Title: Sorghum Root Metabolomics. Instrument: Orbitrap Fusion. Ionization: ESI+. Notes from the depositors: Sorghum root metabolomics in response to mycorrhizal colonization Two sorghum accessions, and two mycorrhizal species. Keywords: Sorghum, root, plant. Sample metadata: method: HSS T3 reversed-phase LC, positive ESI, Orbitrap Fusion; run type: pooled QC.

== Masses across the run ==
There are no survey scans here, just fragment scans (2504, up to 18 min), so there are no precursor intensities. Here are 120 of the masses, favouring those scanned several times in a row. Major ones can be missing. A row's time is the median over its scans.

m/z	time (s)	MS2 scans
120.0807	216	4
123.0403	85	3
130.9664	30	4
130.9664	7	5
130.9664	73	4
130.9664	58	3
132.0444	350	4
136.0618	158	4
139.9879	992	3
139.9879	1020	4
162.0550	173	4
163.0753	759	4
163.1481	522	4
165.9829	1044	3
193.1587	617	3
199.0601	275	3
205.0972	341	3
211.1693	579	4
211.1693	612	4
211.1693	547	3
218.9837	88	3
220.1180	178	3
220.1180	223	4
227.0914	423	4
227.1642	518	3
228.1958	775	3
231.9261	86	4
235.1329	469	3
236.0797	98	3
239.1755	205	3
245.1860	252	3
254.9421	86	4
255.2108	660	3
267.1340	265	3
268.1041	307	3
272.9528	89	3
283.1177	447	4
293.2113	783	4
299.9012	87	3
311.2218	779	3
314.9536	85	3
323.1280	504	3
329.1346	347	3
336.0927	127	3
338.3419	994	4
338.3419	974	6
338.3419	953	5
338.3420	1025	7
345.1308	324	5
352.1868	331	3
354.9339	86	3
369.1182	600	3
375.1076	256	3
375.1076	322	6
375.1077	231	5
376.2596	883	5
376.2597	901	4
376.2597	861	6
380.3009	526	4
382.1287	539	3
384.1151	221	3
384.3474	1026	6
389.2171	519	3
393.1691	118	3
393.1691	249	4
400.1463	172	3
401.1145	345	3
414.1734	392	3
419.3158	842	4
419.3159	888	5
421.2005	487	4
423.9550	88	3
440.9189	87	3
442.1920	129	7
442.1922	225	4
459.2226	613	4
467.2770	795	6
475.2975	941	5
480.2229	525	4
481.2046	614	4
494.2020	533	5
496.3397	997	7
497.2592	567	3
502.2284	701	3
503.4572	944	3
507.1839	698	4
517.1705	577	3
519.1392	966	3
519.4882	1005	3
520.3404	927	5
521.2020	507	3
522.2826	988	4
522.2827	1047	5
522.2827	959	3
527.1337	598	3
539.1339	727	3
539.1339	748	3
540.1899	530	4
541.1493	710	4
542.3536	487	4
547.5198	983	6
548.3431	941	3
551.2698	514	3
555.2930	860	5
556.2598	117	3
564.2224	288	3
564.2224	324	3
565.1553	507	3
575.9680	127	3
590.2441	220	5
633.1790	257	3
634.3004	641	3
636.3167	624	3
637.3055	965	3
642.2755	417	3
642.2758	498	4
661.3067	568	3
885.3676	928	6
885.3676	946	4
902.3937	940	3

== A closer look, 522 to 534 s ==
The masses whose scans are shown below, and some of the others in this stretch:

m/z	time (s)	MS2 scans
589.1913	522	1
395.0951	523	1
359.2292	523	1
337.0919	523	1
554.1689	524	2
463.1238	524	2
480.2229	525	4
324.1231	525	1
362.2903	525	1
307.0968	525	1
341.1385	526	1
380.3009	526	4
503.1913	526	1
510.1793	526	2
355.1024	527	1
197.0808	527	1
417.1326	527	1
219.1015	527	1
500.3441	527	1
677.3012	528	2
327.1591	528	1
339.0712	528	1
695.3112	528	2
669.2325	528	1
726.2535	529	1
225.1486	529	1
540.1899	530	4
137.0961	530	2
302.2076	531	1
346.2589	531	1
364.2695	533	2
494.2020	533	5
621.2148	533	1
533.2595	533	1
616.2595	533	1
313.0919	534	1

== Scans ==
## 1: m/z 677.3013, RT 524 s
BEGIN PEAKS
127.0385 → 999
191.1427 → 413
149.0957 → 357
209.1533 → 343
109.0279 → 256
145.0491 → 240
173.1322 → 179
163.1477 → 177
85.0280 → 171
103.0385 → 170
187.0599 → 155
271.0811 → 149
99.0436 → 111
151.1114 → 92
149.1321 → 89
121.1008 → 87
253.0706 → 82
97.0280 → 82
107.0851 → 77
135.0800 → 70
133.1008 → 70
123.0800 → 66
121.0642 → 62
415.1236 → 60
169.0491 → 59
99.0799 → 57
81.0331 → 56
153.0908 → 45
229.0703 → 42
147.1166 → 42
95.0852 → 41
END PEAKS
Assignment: Likely formula C31H48O16 ([M+H]+, ion C31H49O16+). (p = 0.80).
Annotated peaks:
- m/z 81.0331 C5H5O+
- m/z 85.0280 C4H5O2+
- m/z 95.0852 C7H11+
- m/z 97.0280 C5H5O2+
- m/z 99.0436 C5H7O2+
- m/z 99.0799 C6H11O+
- m/z 103.0385 C4H7O3+
- m/z 107.0851 C8H11+
- m/z 109.0279 C6H5O2+
- m/z 121.0642 C8H9O+
- m/z 121.1008 C9H13+
- m/z 123.0800 C8H11O+
- m/z 127.0385 C6H7O3+
- m/z 133.1008 C10H13+
- m/z 135.0800 C9H11O+
- m/z 145.0491 C6H9O4+
- m/z 147.1166 C11H15+
- m/z 149.0957 C10H13O+
- m/z 149.1321 C11H17+
- m/z 151.1114 C10H15O+
- m/z 153.0908 C9H13O2+
- m/z 163.1477 C12H19+
- m/z 169.0491 C8H9O4+
- m/z 173.1322 C13H17+
- m/z 187.0599 C8H11O5+
- m/z 191.1427 C13H19O+
- m/z 209.1533 C13H21O2+
- m/z 229.0703 C10H13O6+
- m/z 253.0706 C12H13O6+
- m/z 271.0811 C12H15O7+

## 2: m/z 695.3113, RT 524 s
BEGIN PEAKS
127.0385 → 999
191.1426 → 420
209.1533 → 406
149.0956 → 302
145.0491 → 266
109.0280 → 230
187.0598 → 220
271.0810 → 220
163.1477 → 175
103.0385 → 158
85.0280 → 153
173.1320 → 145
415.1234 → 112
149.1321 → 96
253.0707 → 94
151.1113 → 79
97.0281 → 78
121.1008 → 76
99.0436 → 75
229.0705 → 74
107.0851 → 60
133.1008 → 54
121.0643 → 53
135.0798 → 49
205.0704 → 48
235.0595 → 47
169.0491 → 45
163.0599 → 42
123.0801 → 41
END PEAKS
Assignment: Likely formula C31H50O17 ([M+H]+, ion C31H51O17+). (p = 0.95). Class: Saccharolipids.
Annotated peaks:
- m/z 85.0280 C4H5O2+
- m/z 97.0281 C5H5O2+
- m/z 99.0436 C5H7O2+
- m/z 103.0385 C4H7O3+
- m/z 107.0851 C8H11+
- m/z 109.0280 C6H5O2+
- m/z 121.0643 C8H9O+
- m/z 121.1008 C9H13+
- m/z 123.0801 C8H11O+
- m/z 127.0385 C6H7O3+
- m/z 133.1008 C10H13+
- m/z 135.0798 C9H11O+
- m/z 145.0491 C6H9O4+
- m/z 149.0956 C10H13O+
- m/z 149.1321 C11H17+
- m/z 151.1113 C10H15O+
- m/z 163.0599 C6H11O5+
- m/z 163.1477 C12H19+
- m/z 169.0491 C8H9O4+
- m/z 173.1320 C13H17+
- m/z 187.0598 C8H11O5+
- m/z 191.1426 C13H19O+
- m/z 205.0704 C8H13O6+
- m/z 209.1533 C13H21O2+
- m/z 229.0705 C10H13O6+
- m/z 235.0595 C12H11O5+
- m/z 253.0707 C12H13O6+
- m/z 271.0810 C12H15O7+
- m/z 415.1234 C18H23O11+

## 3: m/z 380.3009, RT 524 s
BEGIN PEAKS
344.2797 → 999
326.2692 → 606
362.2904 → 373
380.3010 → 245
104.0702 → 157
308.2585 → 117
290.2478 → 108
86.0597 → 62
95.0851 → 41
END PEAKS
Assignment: Likely formula C19H41NO6 ([M+H]+, ion C19H42NO6+).

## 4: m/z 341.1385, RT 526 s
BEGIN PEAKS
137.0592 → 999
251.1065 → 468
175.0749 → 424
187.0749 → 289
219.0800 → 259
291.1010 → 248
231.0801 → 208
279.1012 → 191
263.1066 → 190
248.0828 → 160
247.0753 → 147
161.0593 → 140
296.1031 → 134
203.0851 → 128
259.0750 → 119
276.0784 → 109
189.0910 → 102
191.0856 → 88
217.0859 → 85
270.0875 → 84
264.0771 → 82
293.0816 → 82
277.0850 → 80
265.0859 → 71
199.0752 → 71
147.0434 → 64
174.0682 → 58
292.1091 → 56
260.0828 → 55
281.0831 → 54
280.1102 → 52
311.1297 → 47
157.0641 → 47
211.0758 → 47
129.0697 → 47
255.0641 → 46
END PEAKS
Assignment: Ion formula C20H21O5+; adduct and structure open. (p = 1.00).
Annotated peaks:
- m/z 129.0697 C10H9+
- m/z 137.0592 C8H9O2+
- m/z 147.0434 C9H7O2+
- m/z 157.0641 C11H9O+
- m/z 161.0593 C10H9O2+
- m/z 175.0749 C11H11O2+
- m/z 187.0749 C12H11O2+
- m/z 189.0910 C12H13O2+
- m/z 191.0856 C15H11+
- m/z 199.0752 C13H11O2+
- m/z 203.0851 C16H11+
- m/z 217.0859 C13H13O3+
- m/z 219.0800 C16H11O+
- m/z 231.0801 C17H11O+
- m/z 247.0753 C17H11O2+
- m/z 248.0828 C17H12O2+•
- m/z 251.1065 C17H15O2+ (C3H6O3 lost)
- m/z 255.0641 C15H11O4+ (C5H10O lost)
- m/z 259.0750 C18H11O2+
- m/z 263.1066 C18H15O2+ (C2H6O3 lost)
- m/z 265.0859 C17H13O3+ (C3H8O2 lost)
- m/z 277.0850 C18H13O3+
- m/z 279.1012 C18H15O3+ (C2H6O2 lost)
- m/z 291.1010 C19H15O3+
- m/z 296.1031 C18H16O4+•

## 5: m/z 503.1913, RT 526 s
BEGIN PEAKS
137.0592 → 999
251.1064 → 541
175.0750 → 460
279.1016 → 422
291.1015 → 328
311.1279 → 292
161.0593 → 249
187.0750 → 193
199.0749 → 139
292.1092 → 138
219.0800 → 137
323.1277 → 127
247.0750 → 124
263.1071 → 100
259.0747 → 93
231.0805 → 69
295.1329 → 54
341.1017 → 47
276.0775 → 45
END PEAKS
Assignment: Ion formula C26H31O10+; adduct and structure open. (p = 1.00).
Annotated peaks:
- m/z 137.0592 C8H9O2+
- m/z 161.0593 C10H9O2+
- m/z 175.0750 C11H11O2+
- m/z 187.0750 C12H11O2+
- m/z 199.0749 C13H11O2+
- m/z 219.0800 C16H11O+
- m/z 231.0805 C17H11O+
- m/z 247.0750 C17H11O2+
- m/z 251.1064 C17H15O2+
- m/z 259.0747 C18H11O2+
- m/z 279.1016 C18H15O3+
- m/z 291.1015 C19H15O3+
- m/z 292.1092 C19H16O3+•
- m/z 295.1329 C19H19O3+
- m/z 341.1017 C19H17O6+

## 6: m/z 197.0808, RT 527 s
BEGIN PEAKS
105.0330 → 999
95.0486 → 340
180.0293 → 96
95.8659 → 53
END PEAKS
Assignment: Likely formula C10H12O4 ([M+H]+, ion C10H13O4+). (p = 0.83). Class: Benzene and substituted derivatives.
Ranked candidates for C10H12O4 [M+H]+:
- 2,3-dihydroxypropyl benzoate, O=C(OCC(O)CO)c1ccccc1, p=0.13
- other, p=0.87
Annotated peaks:
- m/z 95.0486 C6H7O+
- m/z 105.0330 C7H5O+ (C3H8O3 lost)

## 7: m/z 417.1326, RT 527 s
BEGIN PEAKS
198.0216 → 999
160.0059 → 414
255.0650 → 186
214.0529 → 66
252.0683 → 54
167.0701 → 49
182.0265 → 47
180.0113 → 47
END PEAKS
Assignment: Tentative formulas, best first: C17H25N2O8S+, score 0.75. If C17H25N2O8S+: fragments: 255.0650 C15H11O4+, 252.0683 C12H14NO3S+, 214.0529 C9H12NO3S+, 198.0216 C8H8NO3S+, 182.0265 C8H8NO2S+, 180.0113 C8H6NO2S+, 167.0701 C9H11O3+, 160.0059 C5H6NO3S+.

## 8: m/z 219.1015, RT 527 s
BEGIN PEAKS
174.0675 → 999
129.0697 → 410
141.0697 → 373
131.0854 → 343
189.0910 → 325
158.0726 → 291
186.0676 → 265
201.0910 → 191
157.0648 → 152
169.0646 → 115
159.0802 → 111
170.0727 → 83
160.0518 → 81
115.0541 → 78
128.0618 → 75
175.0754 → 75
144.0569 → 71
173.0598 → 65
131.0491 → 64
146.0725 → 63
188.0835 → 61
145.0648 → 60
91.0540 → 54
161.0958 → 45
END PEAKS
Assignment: Ion formula C13H15O3+; adduct and structure open. (p = 1.00).
Annotated peaks:
- m/z 91.0540 C7H7+
- m/z 115.0541 C9H7+
- m/z 129.0697 C10H9+ (C3H6O3 lost)
- m/z 131.0491 C9H7O+ (C4H8O2 lost)
- m/z 131.0854 C10H11+ (C3H4O3 lost)
- m/z 141.0697 C11H9+ (C2H6O3 lost)
- m/z 145.0648 C10H9O+ (C3H6O2 lost)
- m/z 157.0648 C11H9O+ (C2H6O2 lost)
- m/z 158.0726 C11H10O+•
- m/z 159.0802 C11H11O+ (C2H4O2 lost)
- m/z 161.0958 C11H13O+ (C2H2O2 lost)
- m/z 169.0646 C12H9O+
- m/z 173.0598 C11H9O2+ (C2H6O lost)
- m/z 174.0675 C11H10O2+•
- m/z 175.0754 C11H11O2+ (C2H4O lost)
- m/z 186.0676 C12H10O2+•
- m/z 189.0910 C12H13O2+ (CH2O lost)
- m/z 201.0910 C13H13O2+ (H2O lost)

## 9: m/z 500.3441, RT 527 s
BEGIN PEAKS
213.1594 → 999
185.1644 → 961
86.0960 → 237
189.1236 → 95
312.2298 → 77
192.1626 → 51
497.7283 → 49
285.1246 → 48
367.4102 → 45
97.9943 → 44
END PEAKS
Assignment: Likely formula C24H45N5O6 ([M+H]+, ion C24H46N5O6+). (p = 0.99).
Ranked candidates for C24H45N5O6 [M+H]+:
- CC(C)CC(N)C(=O)NC(C(=O)NC(C(=O)NC(CC(C)C)C(=O)NCC(=O)O)C(C)C)C(C)C (in silico), p=0.06
- CCC(C)C(NC(=O)C(N)C(C)C)C(=O)NC(C(=O)NC(C(=O)NCC(=O)O)C(C)CC)C(C)C, p=0.04
- other, p=0.90
Annotated peaks:
- m/z 86.0960 C5H12N+
- m/z 185.1644 C10H21N2O+
- m/z 189.1236 C8H17N2O3+
- m/z 213.1594 C11H21N2O2+

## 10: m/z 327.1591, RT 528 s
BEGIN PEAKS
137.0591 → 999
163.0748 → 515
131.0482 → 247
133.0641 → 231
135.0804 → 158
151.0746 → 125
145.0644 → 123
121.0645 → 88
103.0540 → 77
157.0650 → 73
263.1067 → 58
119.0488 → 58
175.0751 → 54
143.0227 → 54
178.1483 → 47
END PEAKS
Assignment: Ion formula C20H23O4+; adduct and structure open. (p = 1.00).
Annotated peaks:
- m/z 103.0540 C8H7+
- m/z 119.0488 C8H7O+
- m/z 121.0645 C8H9O+
- m/z 131.0482 C9H7O+
- m/z 133.0641 C9H9O+
- m/z 135.0804 C9H11O+
- m/z 137.0591 C8H9O2+
- m/z 145.0644 C10H9O+
- m/z 151.0746 C9H11O2+
- m/z 157.0650 C11H9O+
- m/z 163.0748 C10H11O2+
- m/z 175.0751 C11H11O2+
- m/z 263.1067 C18H15O2+

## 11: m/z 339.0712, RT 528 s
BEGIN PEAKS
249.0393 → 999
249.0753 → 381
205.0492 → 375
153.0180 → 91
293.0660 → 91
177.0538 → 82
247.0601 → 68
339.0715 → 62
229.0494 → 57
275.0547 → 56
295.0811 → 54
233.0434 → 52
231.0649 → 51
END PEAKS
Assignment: Likely formula C15H14O9 ([M+H]+, ion C15H15O9+). (p = 0.98).
Annotated peaks:
- m/z 153.0180 C7H5O4+
- m/z 177.0538 C10H9O3+
- m/z 205.0492 C11H9O4+
- m/z 229.0494 C13H9O4+
- m/z 231.0649 C13H11O4+
- m/z 233.0434 C12H9O5+
- m/z 247.0601 C13H11O5+ (C2H4O4 lost)
- m/z 249.0393 C12H9O6+ (C3H6O3 lost)
- m/z 249.0753 C13H13O5+ (C2H2O4 lost)
- m/z 275.0547 C14H11O6+ (CH2O2 + H2O lost)
- m/z 295.0811 C14H15O7+ (CO2 lost)
- m/z 339.0715 C15H15O9+ (precursor)

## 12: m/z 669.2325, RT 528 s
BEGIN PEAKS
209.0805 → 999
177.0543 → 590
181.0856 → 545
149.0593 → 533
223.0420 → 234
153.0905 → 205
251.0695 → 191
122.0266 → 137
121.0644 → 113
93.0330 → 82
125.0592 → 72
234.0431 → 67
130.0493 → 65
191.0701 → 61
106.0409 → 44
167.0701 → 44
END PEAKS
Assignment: Low-mass fragments fit 153.0905 C9H13O2+, 130.0493 C5H8NO3+, 125.0592 C7H9O2+, 121.0644 C8H9O+, 93.0330 C6H5O+.

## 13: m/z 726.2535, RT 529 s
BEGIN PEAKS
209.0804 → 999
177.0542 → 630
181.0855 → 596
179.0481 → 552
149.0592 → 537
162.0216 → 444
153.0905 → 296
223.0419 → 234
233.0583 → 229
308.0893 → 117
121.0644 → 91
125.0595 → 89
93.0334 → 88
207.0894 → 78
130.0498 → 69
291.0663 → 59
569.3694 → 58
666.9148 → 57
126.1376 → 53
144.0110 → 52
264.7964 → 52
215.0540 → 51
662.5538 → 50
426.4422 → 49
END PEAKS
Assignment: Ion formula probably C32H44N3O14S+. (p = 0.84). Class: Carboxylic acids and derivatives.
Ranked candidates for C32H43N3O14S [M+H]+:
- COc1cc(C(SCC(NC(=O)CCC(N)C(=O)O)C(=O)NCC(=O)O)C(CO)Oc2c(OC)cc(C=CCO)cc2OC)cc(OC)c1O (in silico), p=0.12
- other, p=0.88
Annotated peaks:
- m/z 93.0334 C6H5O+
- m/z 121.0644 C8H9O+
- m/z 125.0595 C7H9O2+
- m/z 130.0498 C5H8NO3+
- m/z 144.0110 C5H6NO2S+
- m/z 149.0592 C9H9O2+
- m/z 153.0905 C9H13O2+
- m/z 162.0216 C5H8NO3S+
- m/z 177.0542 C10H9O3+
- m/z 181.0855 C10H13O3+
- m/z 209.0804 C11H13O4+
- m/z 215.0540 C9H11O6+
- m/z 223.0419 C11H11O3S+
- m/z 291.0663 C6H15N2O11+
- m/z 308.0893 C10H18N3O6S+

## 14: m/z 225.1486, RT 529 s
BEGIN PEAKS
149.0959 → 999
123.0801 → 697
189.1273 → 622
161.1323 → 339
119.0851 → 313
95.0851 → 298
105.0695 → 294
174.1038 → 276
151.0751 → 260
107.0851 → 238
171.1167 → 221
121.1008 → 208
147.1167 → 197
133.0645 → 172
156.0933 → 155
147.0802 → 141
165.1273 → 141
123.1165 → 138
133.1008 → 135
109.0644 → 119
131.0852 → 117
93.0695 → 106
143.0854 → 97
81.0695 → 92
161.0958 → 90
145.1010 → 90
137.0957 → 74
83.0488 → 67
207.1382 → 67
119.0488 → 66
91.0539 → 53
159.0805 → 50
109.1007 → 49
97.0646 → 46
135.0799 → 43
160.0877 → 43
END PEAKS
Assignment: Likely formula C13H20O3 ([M+H]+, ion C13H21O3+). (p = 0.96).
Annotated peaks:
- m/z 81.0695 C6H9+
- m/z 83.0488 C5H7O+
- m/z 91.0539 C7H7+
- m/z 93.0695 C7H9+
- m/z 95.0851 C7H11+
- m/z 97.0646 C6H9O+
- m/z 105.0695 C8H9+
- m/z 107.0851 C8H11+
- m/z 109.0644 C7H9O+
- m/z 109.1007 C8H13+
- m/z 119.0488 C8H7O+
- m/z 119.0851 C9H11+
- m/z 121.1008 C9H13+
- m/z 123.0801 C8H11O+
- m/z 123.1165 C9H15+
- m/z 131.0852 C10H11+
- m/z 133.1008 C10H13+ (C3H8O3 lost)
- m/z 135.0799 C9H11O+ (C4H10O2 lost)
- m/z 137.0957 C9H13O+ (C4H8O2 lost)
- m/z 143.0854 C11H11+
- m/z 145.1010 C11H13+
- m/z 147.0802 C10H11O+
- m/z 147.1167 C11H15+ (C2H6O3 lost)
- m/z 149.0959 C10H13O+ (C3H8O2 lost)
- m/z 151.0751 C9H11O2+ (C4H10O lost)
- m/z 156.0933 C12H12+•
- m/z 159.0805 C11H11O+
- m/z 161.0958 C11H13O+
- m/z 161.1323 C12H17+ (CH2O2 + H2O lost)
- m/z 165.1273 C11H17O+ (C2H4O2 lost)
- m/z 171.1167 C13H15+ (3 H2O lost)
- m/z 174.1038 C12H14O+•
- m/z 189.1273 C13H17O+ (2 H2O lost)
- m/z 207.1382 C13H19O2+ (H2O lost)

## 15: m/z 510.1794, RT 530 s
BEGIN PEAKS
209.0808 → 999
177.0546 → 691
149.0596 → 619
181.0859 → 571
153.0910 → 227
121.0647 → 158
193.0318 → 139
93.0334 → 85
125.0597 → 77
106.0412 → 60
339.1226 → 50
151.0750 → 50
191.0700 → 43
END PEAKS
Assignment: Tentative formulas, best first: C18H33NNaO14+, score 0.37. Low-mass fragments fit 153.0910 C9H13O2+, 151.0750 C9H11O2+, 125.0597 C7H9O2+, 121.0647 C8H9O+, 93.0334 C6H5O+.

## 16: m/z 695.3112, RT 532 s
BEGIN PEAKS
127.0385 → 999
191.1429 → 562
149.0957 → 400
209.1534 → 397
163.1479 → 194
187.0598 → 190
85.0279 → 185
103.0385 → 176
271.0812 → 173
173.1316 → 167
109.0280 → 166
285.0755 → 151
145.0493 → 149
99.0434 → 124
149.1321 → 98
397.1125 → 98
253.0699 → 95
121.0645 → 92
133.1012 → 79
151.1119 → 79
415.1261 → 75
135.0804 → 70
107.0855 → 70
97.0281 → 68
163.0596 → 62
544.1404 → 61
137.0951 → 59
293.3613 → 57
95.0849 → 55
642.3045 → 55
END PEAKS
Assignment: Likely formula C31H50O17 ([M+H]+, ion C31H51O17+). (p = 0.94). Class: Saccharolipids.
Annotated peaks:
- m/z 85.0279 C4H5O2+
- m/z 95.0849 C7H11+
- m/z 97.0281 C5H5O2+
- m/z 99.0434 C5H7O2+
- m/z 103.0385 C4H7O3+
- m/z 107.0855 C8H11+
- m/z 109.0280 C6H5O2+
- m/z 121.0645 C8H9O+
- m/z 127.0385 C6H7O3+
- m/z 133.1012 C10H13+
- m/z 135.0804 C9H11O+
- m/z 137.0951 C9H13O+
- m/z 145.0493 C6H9O4+
- m/z 149.0957 C10H13O+
- m/z 149.1321 C11H17+
- m/z 151.1119 C10H15O+
- m/z 163.0596 C6H11O5+
- m/z 163.1479 C12H19+
- m/z 173.1316 C13H17+
- m/z 187.0598 C8H11O5+
- m/z 191.1429 C13H19O+
- m/z 209.1534 C13H21O2+
- m/z 253.0699 C12H13O6+
- m/z 271.0812 C12H15O7+
- m/z 285.0755 C16H13O5+

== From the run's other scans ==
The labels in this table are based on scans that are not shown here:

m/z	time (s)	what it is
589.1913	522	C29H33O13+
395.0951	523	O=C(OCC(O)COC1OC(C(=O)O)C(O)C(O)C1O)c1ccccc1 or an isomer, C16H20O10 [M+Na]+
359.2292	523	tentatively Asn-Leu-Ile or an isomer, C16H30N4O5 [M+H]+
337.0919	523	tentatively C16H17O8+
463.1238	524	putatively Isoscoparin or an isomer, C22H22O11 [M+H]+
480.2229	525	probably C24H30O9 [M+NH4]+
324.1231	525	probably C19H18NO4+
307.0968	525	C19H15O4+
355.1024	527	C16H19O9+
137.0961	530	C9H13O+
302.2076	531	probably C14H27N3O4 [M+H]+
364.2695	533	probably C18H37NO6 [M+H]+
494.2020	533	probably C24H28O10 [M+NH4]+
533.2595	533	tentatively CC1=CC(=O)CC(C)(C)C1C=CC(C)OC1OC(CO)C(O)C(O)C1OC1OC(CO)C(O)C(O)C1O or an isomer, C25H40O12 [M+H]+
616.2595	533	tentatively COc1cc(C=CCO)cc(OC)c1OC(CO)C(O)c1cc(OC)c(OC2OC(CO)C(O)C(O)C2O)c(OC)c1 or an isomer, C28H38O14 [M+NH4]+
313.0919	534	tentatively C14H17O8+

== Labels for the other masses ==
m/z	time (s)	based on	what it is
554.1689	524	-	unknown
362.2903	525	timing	probably [M+H-H2O]+ of the molecule that gives 380.3009 (C19H41NO6)
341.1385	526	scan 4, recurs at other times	C20H21O5+ (perhaps background, or a peak's tail)
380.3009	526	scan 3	probably C19H41NO6 [M+H]+
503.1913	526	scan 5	C26H31O10+
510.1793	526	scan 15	unknown
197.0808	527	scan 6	probably C10H12O4 [M+H]+
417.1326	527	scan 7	unknown
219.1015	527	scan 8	C13H15O3+
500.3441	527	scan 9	probably C24H45N5O6 [M+H]+
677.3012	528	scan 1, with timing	probably [M+H-H2O]+ of the molecule that gives 695.3112 (C31H50O17)
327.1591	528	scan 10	C20H23O4+
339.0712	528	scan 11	probably C15H14O9 [M+H]+
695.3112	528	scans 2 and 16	probably C31H50O17 [M+H]+
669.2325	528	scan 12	unknown
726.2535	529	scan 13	tentatively C32H44N3O14S+
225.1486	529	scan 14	probably C13H20O3 [M+H]+
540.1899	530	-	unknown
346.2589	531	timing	probably [M+H-H2O]+ of the molecule that gives 364.2695 (C18H37NO6)
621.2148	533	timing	probably [M+Na]+ of the molecule that gives 616.2595 (C28H38O14)

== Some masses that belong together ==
- At 526 s, 2 masses probably come from one molecule, C19H41NO6: 380.3009 [M+H]+ and 362.2903 [M+H-H2O]+.
- At 528 s, 2 masses probably come from one molecule, C31H50O17: 695.3112 [M+H]+ and 677.3012 [M+H-H2O]+.
- At 533 s, 2 masses probably come from one molecule, C18H37NO6: 364.2695 [M+H]+ and 346.2589 [M+H-H2O]+.
- At 533 s, 2 masses probably come from one molecule, tentatively COc1cc(C=CCO)cc(OC)c1OC(CO)C(O)c1cc(OC)c(OC2OC(CO)C(O)C(O)C2O)c(OC)c1 or an isomer (C28H38O14): 616.2595 [M+NH4]+ and 621.2148 [M+Na]+.